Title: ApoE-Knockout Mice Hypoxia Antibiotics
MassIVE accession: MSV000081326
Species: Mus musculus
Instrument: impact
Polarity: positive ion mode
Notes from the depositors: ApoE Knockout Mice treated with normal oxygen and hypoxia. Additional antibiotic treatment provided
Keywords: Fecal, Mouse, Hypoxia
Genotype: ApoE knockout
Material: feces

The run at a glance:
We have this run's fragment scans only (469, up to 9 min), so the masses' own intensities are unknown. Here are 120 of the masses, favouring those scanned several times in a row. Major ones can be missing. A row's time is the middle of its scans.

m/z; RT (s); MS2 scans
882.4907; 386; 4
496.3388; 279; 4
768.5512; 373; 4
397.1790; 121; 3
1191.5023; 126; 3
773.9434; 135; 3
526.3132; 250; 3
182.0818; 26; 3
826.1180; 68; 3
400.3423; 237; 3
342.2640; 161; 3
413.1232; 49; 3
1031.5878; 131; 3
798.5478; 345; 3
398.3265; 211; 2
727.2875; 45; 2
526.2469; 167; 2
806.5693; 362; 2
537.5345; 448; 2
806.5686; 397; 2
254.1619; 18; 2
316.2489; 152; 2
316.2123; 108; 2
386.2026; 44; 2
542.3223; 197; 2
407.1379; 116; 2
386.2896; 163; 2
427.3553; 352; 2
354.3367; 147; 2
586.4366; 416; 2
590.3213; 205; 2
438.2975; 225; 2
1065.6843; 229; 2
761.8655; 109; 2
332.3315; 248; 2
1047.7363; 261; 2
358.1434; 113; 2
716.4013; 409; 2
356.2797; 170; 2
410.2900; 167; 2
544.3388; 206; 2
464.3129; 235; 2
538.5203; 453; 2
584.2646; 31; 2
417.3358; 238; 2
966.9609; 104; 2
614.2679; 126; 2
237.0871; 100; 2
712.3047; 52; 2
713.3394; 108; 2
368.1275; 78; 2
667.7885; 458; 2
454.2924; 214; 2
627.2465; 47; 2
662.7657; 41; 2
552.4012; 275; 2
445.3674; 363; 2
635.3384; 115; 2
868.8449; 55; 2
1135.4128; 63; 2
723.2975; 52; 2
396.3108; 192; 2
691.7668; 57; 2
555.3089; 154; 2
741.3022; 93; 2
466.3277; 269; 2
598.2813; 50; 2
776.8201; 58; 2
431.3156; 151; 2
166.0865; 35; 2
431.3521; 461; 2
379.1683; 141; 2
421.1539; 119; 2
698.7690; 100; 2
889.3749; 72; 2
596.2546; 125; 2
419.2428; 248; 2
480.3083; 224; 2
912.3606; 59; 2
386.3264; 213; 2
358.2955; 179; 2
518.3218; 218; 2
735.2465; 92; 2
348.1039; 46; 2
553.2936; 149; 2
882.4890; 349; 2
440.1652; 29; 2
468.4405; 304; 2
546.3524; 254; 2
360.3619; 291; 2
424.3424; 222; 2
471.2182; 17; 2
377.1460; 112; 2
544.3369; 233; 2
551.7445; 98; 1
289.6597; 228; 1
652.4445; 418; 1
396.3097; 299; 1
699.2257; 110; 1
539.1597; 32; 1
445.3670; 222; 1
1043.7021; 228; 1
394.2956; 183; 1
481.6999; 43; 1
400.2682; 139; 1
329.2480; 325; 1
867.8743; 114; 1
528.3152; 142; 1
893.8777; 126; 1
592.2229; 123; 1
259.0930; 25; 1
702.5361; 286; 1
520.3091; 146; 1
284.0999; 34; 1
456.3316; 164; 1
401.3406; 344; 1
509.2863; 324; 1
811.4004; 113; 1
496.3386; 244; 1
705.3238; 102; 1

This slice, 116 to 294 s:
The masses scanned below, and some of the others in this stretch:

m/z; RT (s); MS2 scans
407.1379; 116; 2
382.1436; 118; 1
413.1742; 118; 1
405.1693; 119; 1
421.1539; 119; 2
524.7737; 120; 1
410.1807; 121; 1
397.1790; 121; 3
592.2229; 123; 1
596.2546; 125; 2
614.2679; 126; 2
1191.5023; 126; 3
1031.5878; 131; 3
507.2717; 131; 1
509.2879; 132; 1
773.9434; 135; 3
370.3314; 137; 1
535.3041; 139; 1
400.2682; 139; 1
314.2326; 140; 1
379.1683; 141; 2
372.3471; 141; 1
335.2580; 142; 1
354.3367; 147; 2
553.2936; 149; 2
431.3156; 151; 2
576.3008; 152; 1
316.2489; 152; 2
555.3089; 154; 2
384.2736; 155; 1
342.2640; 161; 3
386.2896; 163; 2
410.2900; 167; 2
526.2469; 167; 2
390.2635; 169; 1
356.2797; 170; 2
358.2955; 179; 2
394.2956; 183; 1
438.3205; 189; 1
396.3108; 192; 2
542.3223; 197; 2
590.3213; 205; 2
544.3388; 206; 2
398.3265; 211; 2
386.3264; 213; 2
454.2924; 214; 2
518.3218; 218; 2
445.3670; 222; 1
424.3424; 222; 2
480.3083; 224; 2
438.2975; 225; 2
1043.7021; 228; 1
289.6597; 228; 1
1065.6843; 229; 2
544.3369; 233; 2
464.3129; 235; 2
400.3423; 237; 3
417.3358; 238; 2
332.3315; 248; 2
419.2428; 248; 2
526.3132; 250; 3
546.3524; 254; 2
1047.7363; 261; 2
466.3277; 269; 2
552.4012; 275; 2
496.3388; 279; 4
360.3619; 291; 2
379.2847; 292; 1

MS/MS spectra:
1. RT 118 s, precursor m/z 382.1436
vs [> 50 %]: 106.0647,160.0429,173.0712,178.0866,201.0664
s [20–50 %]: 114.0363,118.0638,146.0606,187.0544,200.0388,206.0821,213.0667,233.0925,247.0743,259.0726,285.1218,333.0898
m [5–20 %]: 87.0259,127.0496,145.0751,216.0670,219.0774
C17H24N3O5S+; most likely C17H23N3O5S as [M+H]+. No structure assigned. Confidence 0.78.
Peaks: 333.0898: C16H17N2O4S+ | 247.0743: C9H15N2O4S+ (C8H9NO lost) | 233.0925: C12H13N2O3+ (C5H11NO2S lost) | 219.0774: C11H11N2O3+ (C6H13NO2S lost) | 206.0821: C11H12NO3+ (C6H12N2O2S lost) | 201.0664: C11H9N2O2+ (C6H15NO3S lost) | 178.0866: C10H12NO2+ | 173.0712: C10H9N2O+ | 160.0429: C6H10NO2S+ | 146.0606: C9H8NO+ | 145.0751: C9H9N2+ | 127.0496: C5H7N2O2+ | 114.0363: C5H8NS+ | 106.0647: C7H8N+ | 87.0259: C4H7S+
Candidates for C17H23N3O5S [M+H]+, with the chance of each: COC(=O)C(NC(=O)C(N)c1ccccc1)C1NC(C(=O)O)C(C)(C)S1 (in silico) 14% | other 86%

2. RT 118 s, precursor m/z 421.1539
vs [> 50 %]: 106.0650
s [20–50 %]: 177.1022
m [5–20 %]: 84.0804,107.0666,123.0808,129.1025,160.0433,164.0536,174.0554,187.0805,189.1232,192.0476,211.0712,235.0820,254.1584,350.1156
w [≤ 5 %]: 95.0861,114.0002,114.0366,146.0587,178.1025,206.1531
[M+H]+ of C19H24N4O5S; a weak lead is CC(N)C(=O)NC(C(=O)NC1C(=O)N2C1SC(C)(C)C2C(=O)O)c1ccccc1 or something close to it. Confidence 0.62.
Peaks: 350.1156: C16H20N3O4S+ (C3H5NO lost) | 235.0820: C10H11N4O3+ (C9H14O2S lost) | 211.0712: C9H11N2O4+ | 206.1531: C13H20NO+ | 192.0476: C10H10NOS+ | 189.1232: C8H17N2O3+ | 177.1022: C10H13N2O+ | 174.0554: C10H8NO2+ | 164.0536: C9H10NS+ | 160.0433: C6H10NO2S+ | 129.1025: C6H13N2O+ | 123.0808: C8H11O+ | 114.0366: C5H8NS+ | 106.0650: C7H8N+ | 95.0861: C7H11+ | 84.0804: C5H10N+

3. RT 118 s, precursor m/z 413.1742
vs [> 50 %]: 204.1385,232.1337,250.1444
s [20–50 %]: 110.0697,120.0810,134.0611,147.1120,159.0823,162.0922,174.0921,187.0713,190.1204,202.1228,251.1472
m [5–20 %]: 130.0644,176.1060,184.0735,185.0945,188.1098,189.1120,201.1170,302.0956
Ion formula probably C19H29N2O6S+. This scan alone may not settle the call. Confidence 0.78.
Peaks: 302.0956: C17H18O3S+• | 250.1444: C14H20NO3+ (C5H9NO3S lost) | 232.1337: C14H18NO2+ (C5H11NO4S lost) | 204.1385: C13H18NO+ | 202.1228: C13H16NO+ | 189.1120: C9H17O4+ | 188.1098: C9H18NOS+ | 187.0713: C7H11N2O4+ | 176.1060: C11H14NO+ | 174.0921: C11H12NO+ | 162.0922: C10H12NO+ | 147.1120: C6H15N2O2+ | 130.0644: C9H8N+ | 120.0810: C8H10N+

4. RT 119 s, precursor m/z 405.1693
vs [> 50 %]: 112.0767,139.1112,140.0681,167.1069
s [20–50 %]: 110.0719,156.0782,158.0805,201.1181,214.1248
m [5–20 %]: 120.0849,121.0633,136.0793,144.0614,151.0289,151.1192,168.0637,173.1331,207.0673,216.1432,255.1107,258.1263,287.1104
Small ions: 173.1331 C13H17+. No formula scored well. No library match.

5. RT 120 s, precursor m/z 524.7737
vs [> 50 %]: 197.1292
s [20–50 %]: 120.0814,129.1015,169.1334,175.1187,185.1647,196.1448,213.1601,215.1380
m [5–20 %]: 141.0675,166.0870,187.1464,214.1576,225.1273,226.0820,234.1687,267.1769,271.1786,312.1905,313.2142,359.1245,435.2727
Small ions: 169.1334 C9H17N2O+, 166.0870 C9H12NO2+, 120.0814 C8H10N+. Possible markers: 120.0814 (phenylalanine immonium). No formula scored well. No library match.

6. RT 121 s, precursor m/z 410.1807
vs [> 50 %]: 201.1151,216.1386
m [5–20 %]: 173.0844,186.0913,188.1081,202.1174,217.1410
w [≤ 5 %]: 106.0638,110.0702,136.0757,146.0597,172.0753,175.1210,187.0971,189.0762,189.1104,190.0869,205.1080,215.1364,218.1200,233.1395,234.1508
Ion formula probably C20H28NO8+. This scan alone may not settle the call. Confidence 0.78.
Peaks: 216.1386: C14H18NO+ (C6H10O7 lost) | 201.1151: C13H15NO+• | 186.0913: C12H12NO+ | 172.0753: C11H10NO+
Candidates for C20H27NO8 [M+H]+, with the chance of each: CC(C)CCC1=CC2C(=NC(CO)=C2OC(=O)C2OC(O)(CO)C(O)C2O)C=C1 11% | CC(C)CCc1ccc2[nH]c(CO)c(OC(=O)C3OC(O)(CO)C(O)C3O)c2c1 10% | other 79%

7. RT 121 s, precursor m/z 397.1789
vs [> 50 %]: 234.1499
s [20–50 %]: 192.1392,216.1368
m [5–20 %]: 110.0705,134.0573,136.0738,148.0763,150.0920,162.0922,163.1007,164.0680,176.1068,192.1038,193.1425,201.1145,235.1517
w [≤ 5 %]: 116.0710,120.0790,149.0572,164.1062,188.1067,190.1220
Ion formula probably C19H29N2O5S+. Confidence 0.56.
Peaks: 234.1499: C14H20NO2+ (C5H9NO3S lost) | 192.1392: C12H18NO+ | 190.1220: C12H16NO+ | 188.1067: C12H14NO+ | 176.1068: C11H14NO+ | 164.1062: C10H14NO+ | 162.0922: C10H12NO+ | 150.0920: C9H12NO+ | 148.0763: C9H10NO+

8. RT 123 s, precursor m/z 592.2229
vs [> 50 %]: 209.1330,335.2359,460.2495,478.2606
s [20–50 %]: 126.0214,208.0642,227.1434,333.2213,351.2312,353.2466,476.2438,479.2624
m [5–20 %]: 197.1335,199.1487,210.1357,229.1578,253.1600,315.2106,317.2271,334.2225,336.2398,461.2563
Ion formula probably C26H42NO10S2+. This scan alone may not settle the call. Confidence 0.84.
Peaks: 476.2438: C23H40O8S+• | 461.2563: C23H41O7S+ (C3HNO3S lost) | 460.2495: C23H40O7S+• | 353.2466: C24H33O2+ | 351.2312: C24H31O2+ | 335.2359: C24H31O+ | 333.2213: C24H29O+ | 317.2271: C24H29+ | 315.2106: C24H27+ | 229.1578: C16H21O+ | 227.1434: C16H19O+ | 209.1330: C16H17+ | 208.0642: C7H14NO4S+ | 199.1487: C15H19+ | 126.0214: C2H8NO3S+

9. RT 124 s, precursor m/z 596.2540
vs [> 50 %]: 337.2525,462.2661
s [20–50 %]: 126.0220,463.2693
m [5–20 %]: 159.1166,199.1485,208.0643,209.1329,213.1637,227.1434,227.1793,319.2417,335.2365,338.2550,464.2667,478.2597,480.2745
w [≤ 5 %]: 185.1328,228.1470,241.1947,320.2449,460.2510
[M+H]+ of C26H45NO10S2; a weak lead is 3-Sulfocholyltaurine, CC(CCC(=O)NCCS(=O)(=O)O)C1CCC2C3C(O)CC4CC(OS(=O)(=O)O)CCC4(C)C3CC(O)C12C or something close to it. Confidence 0.53.
Peaks: 464.2667: C22H42NO7S+ (C4H4O3S lost) | 337.2525: C24H33O+ | 335.2365: C24H31O+ | 319.2417: C24H31+ | 241.1947: C18H25+ | 227.1793: C17H23+ | 227.1434: C16H19O+ | 213.1637: C16H21+ | 209.1329: C16H17+ | 208.0643: C7H14NO4S+ | 199.1485: C15H19+ | 185.1328: C14H17+ | 159.1166: C12H15+ | 126.0220: C2H8NO3S+
Candidates for C26H45NO10S2 [M+H]+, with the chance of each: 3-Sulfocholyltaurine, CC(CCC(=O)NCCS(=O)(=O)O)C1CCC2C3C(O)CC4CC(OS(=O)(=O)O)CCC4(C)C3CC(O)C12C 40% | CC(CCC(=O)NCCS(=O)(=O)O)C1CCC2C3C(OS(=O)(=O)O)CC4CC(O)CCC4(C)C3CC(O)C12C 13% | CC(CCC(=O)NCCS(=O)(=O)O)C1CCC2C3C(OS(=O)(=O)O)C(O)C4CC(O)CCC4(C)C3CCC12C 6% | other 41%

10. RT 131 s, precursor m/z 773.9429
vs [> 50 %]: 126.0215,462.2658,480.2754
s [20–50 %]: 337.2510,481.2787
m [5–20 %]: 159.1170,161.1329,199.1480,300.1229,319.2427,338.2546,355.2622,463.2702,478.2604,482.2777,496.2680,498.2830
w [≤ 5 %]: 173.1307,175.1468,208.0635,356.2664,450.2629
Small ions: 161.1329 C12H17+, 159.1170 C12H15+. No formula scored well. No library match.

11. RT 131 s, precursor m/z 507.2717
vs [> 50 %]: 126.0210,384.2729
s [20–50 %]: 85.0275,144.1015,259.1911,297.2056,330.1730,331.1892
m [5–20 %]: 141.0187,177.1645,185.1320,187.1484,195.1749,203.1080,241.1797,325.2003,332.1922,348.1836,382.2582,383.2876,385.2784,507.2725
Ion formula probably C23H43N2O8S+. This scan alone may not settle the call. Confidence 0.68.
Peaks: 507.2725: C23H43N2O8S+ (precursor) | 384.2729: C21H38NO5+ (C2H5NO3S lost) | 382.2582: C21H36NO5+ (C2H7NO3S lost) | 348.1836: C16H30NO5S+ (C7H13NO3 lost) | 331.1892: C20H27O4+ | 330.1730: C16H28NO4S+ (C7H15NO4 lost) | 325.2003: C18H29O5+ (C5H14N2O3S lost) | 297.2056: C17H29O4+ | 259.1911: C14H27O4+ | 241.1797: C14H25O3+ | 195.1749: C13H23O+ | 187.1484: C14H19+ | 185.1320: C14H17+ | 177.1645: C13H21+ | 144.1015: C7H14NO2+ | 141.0187: C6H5O4+ | 85.0275: C4H5O2+

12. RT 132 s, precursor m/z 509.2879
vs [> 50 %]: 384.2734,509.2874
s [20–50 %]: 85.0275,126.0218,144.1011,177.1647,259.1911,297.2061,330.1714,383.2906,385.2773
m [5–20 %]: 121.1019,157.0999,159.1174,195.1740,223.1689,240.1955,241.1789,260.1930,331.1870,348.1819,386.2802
C23H45N2O8S+; most likely C23H44N2O8S as [M+H]+. No structure assigned. Confidence 0.93. Likely class: Fatty Acyls.
Peaks: 509.2874: C23H45N2O8S+ (precursor) | 384.2734: C21H38NO5+ (C2H7NO3S lost) | 383.2906: C21H39N2O4+ (C2H6O4S lost) | 331.1870: C15H27N2O6+ (C8H18O2S lost) | 297.2061: C17H29O4+ | 259.1911: C14H27O4+ | 241.1789: C14H25O3+ | 240.1955: C14H26NO2+ | 223.1689: C14H23O2+ | 195.1740: C13H23O+ | 177.1647: C13H21+ | 159.1174: C12H15+ | 144.1011: C7H14NO2+ | 126.0218: C2H8NO3S+ | 121.1019: C9H13+ | 85.0275: C4H5O2+
Candidates for C23H44N2O8S [M+H]+, with the chance of each: C[N+](C)(C)CC(CC(=O)[O-])OC(=O)CCCCCCCCCCCCC(=O)NCCS(=O)(=O)O (in silico) 22% | other 78%

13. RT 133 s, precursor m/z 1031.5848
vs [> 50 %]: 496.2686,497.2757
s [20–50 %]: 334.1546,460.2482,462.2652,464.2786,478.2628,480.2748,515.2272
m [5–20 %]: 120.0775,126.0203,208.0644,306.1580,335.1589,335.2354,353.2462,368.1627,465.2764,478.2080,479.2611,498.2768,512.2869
Ion formula probably C52H91N2O14S2+. This scan alone may not settle the call. Confidence 0.89.
Peaks: 464.2786: C29H38NO4+ | 460.2482: C29H34NO4+ | 306.1580: C16H22N2O4+• | 208.0644: C7H14NO4S+
Candidates for C26H45NO7S [2M+H]+, with the chance of each: Taurocholic acid, CC(CCC(=O)NCCS(=O)(=O)O)C1CCC2C3C(O)CC4CC(O)CCC4(C)C3CC(O)C12C 17% | CC(CCC(=O)NCCS(=O)(=O)O)C1CCC2C3C(O)CC4CC(O)CCC4(C)C3C(O)CC12C 4% | taurohyocholic acid, CC(CCC(=O)NCCS(=O)(=O)O)C1CCC2C3C(O)C(O)C4CC(O)CCC4(C)C3CCC12C 3% | other 76%

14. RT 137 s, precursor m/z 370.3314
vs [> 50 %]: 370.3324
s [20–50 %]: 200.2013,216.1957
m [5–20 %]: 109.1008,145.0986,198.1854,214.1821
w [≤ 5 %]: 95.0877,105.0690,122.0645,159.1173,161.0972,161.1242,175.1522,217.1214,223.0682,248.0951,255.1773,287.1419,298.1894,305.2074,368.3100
Ion formula C22H44NO3+; adduct and structure open.

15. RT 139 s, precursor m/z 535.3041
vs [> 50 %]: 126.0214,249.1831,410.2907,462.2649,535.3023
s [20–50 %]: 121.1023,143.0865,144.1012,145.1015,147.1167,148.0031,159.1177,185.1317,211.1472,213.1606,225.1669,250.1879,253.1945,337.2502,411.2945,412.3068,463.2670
Ion formula probably C25H47N2O8S+. Confidence 0.74.
Peaks: 535.3023: C25H47N2O8S+ (precursor) | 412.3068: C23H42NO5+ (C2H5NO3S lost) | 410.2907: C23H40NO5+ (C2H7NO3S lost) | 337.2502: C19H33N2O3+ (C6H14O5S lost) | 253.1945: C19H25+ | 225.1669: C14H25S+ | 213.1606: C11H21N2O2+ | 211.1472: C16H19+ | 185.1317: C14H17+ | 159.1177: C12H15+ | 147.1167: C11H15+ | 145.1015: C11H13+ | 144.1012: C7H14NO2+ | 143.0865: C11H11+ | 126.0214: C2H8NO3S+
Candidates for C25H46N2O8S [M+H]+, with the chance of each: C[N+](C)(C)CC(CC(=O)[O-])OC(=O)CCCCCCCC=CCCCCCC(=O)NCCS(=O)(=O)O (in silico) 21% | other 79%

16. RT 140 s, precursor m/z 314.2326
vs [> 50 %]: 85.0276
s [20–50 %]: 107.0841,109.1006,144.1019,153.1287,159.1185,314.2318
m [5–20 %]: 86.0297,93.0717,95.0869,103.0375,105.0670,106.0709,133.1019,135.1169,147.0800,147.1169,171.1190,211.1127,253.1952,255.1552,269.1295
Ion formula C17H32NO4+; adduct and structure open. Confidence 0.92.
Peaks: 314.2318: C17H32NO4+ (precursor) | 147.1169: C11H15+ | 147.0800: C10H11O+ | 144.1019: C7H14NO2+ (C10H18O2 lost) | 135.1169: C10H15+ (C7H17NO4 lost) | 133.1019: C10H13+ | 109.1006: C8H13+ | 85.0276: C4H5O2+

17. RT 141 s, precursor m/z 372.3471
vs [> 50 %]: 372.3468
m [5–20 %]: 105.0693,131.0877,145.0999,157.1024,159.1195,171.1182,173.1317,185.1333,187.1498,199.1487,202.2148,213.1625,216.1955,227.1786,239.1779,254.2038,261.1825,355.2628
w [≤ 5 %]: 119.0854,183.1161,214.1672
Ion formula C22H46NO3+; adduct and structure open. This scan alone may not settle the call.

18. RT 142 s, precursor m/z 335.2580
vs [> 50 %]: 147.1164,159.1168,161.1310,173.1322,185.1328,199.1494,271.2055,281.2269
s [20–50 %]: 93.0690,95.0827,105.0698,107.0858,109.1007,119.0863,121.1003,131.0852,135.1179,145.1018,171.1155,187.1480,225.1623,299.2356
C21H35O3+; most likely C21H34O3 as [M+H]+. No structure assigned. Confidence 0.91.
Peaks: 299.2356: C21H31O+ (2 H2O lost) | 281.2269: C21H29+ (3 H2O lost) | 271.2055: C19H27O+ | 187.1480: C14H19+ (C7H16O3 lost) | 173.1322: C13H17+ (C8H18O3 lost) | 159.1168: C12H15+ (C9H20O3 lost) | 147.1164: C11H15+ (C10H20O3 lost) | 145.1018: C11H13+ (C10H22O3 lost) | 131.0852: C10H11+ | 121.1003: C9H13+ | 119.0863: C9H11+ | 109.1007: C8H13+ | 107.0858: C8H11+ | 105.0698: C8H9+ | 93.0690: C7H9+

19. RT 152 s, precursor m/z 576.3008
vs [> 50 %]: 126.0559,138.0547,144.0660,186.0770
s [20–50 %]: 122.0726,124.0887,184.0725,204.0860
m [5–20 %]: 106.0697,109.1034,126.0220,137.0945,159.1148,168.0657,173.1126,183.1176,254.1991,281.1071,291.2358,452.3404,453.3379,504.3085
Ion formula C27H46NO12+; adduct and structure open. Confidence 0.90.
Peaks: 204.0860: C8H14NO5+ | 186.0770: C8H12NO4+ | 183.1176: C14H15+ | 168.0657: C8H10NO3+ | 144.0660: C6H10NO3+ | 138.0547: C7H8NO2+ | 126.0559: C6H8NO2+ | 122.0726: C8H10O+•

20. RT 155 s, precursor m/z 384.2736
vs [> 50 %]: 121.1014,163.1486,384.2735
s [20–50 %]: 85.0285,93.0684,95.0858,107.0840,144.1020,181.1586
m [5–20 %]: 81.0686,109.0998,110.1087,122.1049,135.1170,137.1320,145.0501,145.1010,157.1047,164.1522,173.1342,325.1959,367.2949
Ion formula C21H38NO5+; adduct and structure open. Confidence 0.97.
Peaks: 384.2735: C21H38NO5+ (precursor) | 181.1586: C12H21O+ | 163.1486: C12H19+ | 145.1010: C11H13+ | 145.0501: C6H9O4+ | 144.1020: C7H14NO2+ | 137.1320: C10H17+ | 135.1170: C10H15+ | 121.1014: C9H13+ | 95.0858: C7H11+ | 85.0285: C4H5O2+
Candidates for C21H37NO5 [M+H]+, with the chance of each: CCCCCC=CCC=CCC(O)CC(=O)OC(CCC(=O)[O-])[N+](C)(C)C (in silico) 14% | other 86%

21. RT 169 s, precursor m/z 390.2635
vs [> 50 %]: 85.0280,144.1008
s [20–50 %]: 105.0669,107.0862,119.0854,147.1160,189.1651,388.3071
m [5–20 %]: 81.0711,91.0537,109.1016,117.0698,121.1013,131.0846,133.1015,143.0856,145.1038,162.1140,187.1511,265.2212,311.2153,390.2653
Ion formula C23H36NO4+; adduct and structure open. Confidence 0.95.
Peaks: 390.2653: C23H36NO4+ (precursor) | 147.1160: C11H15+ | 143.0856: C11H11+ | 133.1015: C10H13+ | 131.0846: C10H11+ | 121.1013: C9H13+ | 119.0854: C9H11+ | 117.0698: C9H9+ | 109.1016: C8H13+ | 107.0862: C8H11+ | 91.0537: C7H7+ | 85.0280: C4H5O2+

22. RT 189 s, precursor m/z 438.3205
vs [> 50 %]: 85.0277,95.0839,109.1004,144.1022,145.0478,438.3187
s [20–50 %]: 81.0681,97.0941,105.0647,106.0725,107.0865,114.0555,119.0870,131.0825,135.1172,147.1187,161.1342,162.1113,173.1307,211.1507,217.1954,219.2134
[M+H]+ of CAR 18:3;O, C25H43NO5 (rule-based lipid annotation).
Peaks: 438.3187: C25H44NO5+ (precursor) | 217.1954: C16H25+ | 144.1022: C7H14NO2+ | 135.1172: C10H15+ | 114.0555: C5H8NO2+ | 109.1004: C8H13+ | 107.0865: C8H11+ | 85.0277: C4H5O2+

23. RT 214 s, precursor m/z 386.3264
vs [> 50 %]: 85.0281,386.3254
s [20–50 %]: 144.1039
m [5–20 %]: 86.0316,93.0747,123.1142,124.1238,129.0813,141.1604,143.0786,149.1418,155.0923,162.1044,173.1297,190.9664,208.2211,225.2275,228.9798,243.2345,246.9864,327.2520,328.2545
Ion formula C22H44NO4+; adduct and structure open. Confidence 0.95.
Peaks: 386.3254: C22H44NO4+ (precursor) | 327.2520: C19H35O4+ (C3H9N lost) | 85.0281: C4H5O2+

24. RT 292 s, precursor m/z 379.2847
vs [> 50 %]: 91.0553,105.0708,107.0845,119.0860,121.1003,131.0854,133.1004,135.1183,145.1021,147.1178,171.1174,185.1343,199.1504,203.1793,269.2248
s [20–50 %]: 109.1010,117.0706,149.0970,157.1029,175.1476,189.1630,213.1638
Ion formula C23H39O4+; adduct and structure open. Confidence 0.99.
Peaks: 203.1793: C15H23+ (C8H16O4 lost) | 189.1630: C14H21+ (C9H18O4 lost) | 175.1476: C13H19+ | 171.1174: C13H15+ | 149.0970: C10H13O+ | 147.1178: C11H15+ | 145.1021: C11H13+ | 133.1004: C10H13+ | 131.0854: C10H11+ | 121.1003: C9H13+ | 119.0860: C9H11+ | 117.0706: C9H9+ | 109.1010: C8H13+ | 107.0845: C8H11+ | 105.0708: C8H9+

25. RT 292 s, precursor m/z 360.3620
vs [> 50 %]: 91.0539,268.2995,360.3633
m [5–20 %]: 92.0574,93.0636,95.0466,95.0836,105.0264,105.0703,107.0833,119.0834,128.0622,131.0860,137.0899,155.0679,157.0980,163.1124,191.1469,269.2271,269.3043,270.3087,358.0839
Ion formula C25H46N+; adduct and structure open. Confidence 1.00.
Peaks: 360.3633: C25H46N+ (precursor) | 268.2995: C18H38N+ (C7H8 lost) | 131.0860: C10H11+ | 105.0703: C8H9+ | 91.0539: C7H7+

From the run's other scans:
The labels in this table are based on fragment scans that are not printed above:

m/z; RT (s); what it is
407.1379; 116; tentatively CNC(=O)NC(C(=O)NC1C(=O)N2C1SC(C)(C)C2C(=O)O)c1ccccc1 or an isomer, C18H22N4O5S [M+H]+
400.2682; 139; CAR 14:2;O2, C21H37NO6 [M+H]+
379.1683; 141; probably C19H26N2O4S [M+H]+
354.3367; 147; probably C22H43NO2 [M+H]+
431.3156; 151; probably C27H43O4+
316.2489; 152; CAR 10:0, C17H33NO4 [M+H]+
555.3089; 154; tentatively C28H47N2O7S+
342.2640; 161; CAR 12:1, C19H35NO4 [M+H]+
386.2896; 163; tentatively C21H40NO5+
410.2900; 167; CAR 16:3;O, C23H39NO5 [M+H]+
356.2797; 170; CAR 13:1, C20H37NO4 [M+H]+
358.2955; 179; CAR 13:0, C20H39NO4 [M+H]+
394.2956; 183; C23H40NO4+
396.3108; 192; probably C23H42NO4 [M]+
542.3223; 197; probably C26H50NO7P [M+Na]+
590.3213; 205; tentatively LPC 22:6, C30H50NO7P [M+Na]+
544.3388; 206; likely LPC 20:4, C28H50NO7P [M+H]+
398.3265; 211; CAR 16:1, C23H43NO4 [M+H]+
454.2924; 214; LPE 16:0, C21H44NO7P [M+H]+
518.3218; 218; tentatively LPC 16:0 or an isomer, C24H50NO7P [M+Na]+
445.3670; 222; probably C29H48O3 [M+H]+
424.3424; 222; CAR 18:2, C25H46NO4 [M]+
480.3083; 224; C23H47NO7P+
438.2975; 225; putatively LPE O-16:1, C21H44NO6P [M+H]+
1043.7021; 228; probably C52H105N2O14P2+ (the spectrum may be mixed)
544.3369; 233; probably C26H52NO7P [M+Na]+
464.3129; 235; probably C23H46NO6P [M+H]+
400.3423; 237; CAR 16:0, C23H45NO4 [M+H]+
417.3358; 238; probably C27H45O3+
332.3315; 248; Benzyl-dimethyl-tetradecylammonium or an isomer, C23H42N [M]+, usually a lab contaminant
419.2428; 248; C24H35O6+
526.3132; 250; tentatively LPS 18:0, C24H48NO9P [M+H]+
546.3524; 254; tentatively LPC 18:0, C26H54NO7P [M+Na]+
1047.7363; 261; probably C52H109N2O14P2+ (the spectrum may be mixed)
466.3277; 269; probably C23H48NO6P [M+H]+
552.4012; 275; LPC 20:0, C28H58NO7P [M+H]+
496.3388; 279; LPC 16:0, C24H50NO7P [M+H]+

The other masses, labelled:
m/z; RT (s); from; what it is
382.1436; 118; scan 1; probably C17H23N3O5S [M+H]+
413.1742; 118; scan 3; tentatively C19H29N2O6S+
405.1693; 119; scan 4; unlabelled
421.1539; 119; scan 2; tentatively CC(N)C(=O)NC(C(=O)NC1C(=O)N2C1SC(C)(C)C2C(=O)O)c1ccccc1 or an isomer, C19H24N4O5S [M+H]+
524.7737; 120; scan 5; unlabelled
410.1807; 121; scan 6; tentatively C20H28NO8+
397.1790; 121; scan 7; tentatively C19H29N2O5S+
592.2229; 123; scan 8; tentatively C26H42NO10S2+
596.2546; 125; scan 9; tentatively 3-Sulfocholyltaurine or an isomer, C26H45NO10S2 [M+H]+
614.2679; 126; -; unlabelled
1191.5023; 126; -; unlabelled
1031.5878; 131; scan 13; tentatively C52H91N2O14S2+
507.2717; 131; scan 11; tentatively C23H43N2O8S+
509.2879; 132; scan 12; probably C23H44N2O8S [M+H]+
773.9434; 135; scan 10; unlabelled
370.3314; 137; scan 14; probably C22H44NO3+
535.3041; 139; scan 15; tentatively C25H47N2O8S+
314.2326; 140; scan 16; C17H32NO4+
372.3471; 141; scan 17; probably C22H46NO3+
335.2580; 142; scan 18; probably C21H34O3 [M+H]+
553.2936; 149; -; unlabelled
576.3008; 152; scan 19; C27H46NO12+
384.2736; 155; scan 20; C21H38NO5+
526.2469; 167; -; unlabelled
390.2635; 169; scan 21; C23H36NO4+
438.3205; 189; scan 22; CAR 18:3;O, C25H43NO5 [M+H]+
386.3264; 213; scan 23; C22H44NO4+
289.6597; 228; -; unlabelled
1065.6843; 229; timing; probably [2M+Na]+ of the molecule that gives 544.3369 (C26H52NO7P)
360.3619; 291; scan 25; C25H46N+
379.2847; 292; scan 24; C23H39O4+

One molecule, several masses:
- At 233 s, 2 masses probably come from one molecule, C26H52NO7P: 544.3369 [M+Na]+ and 1065.6843 [2M+Na]+.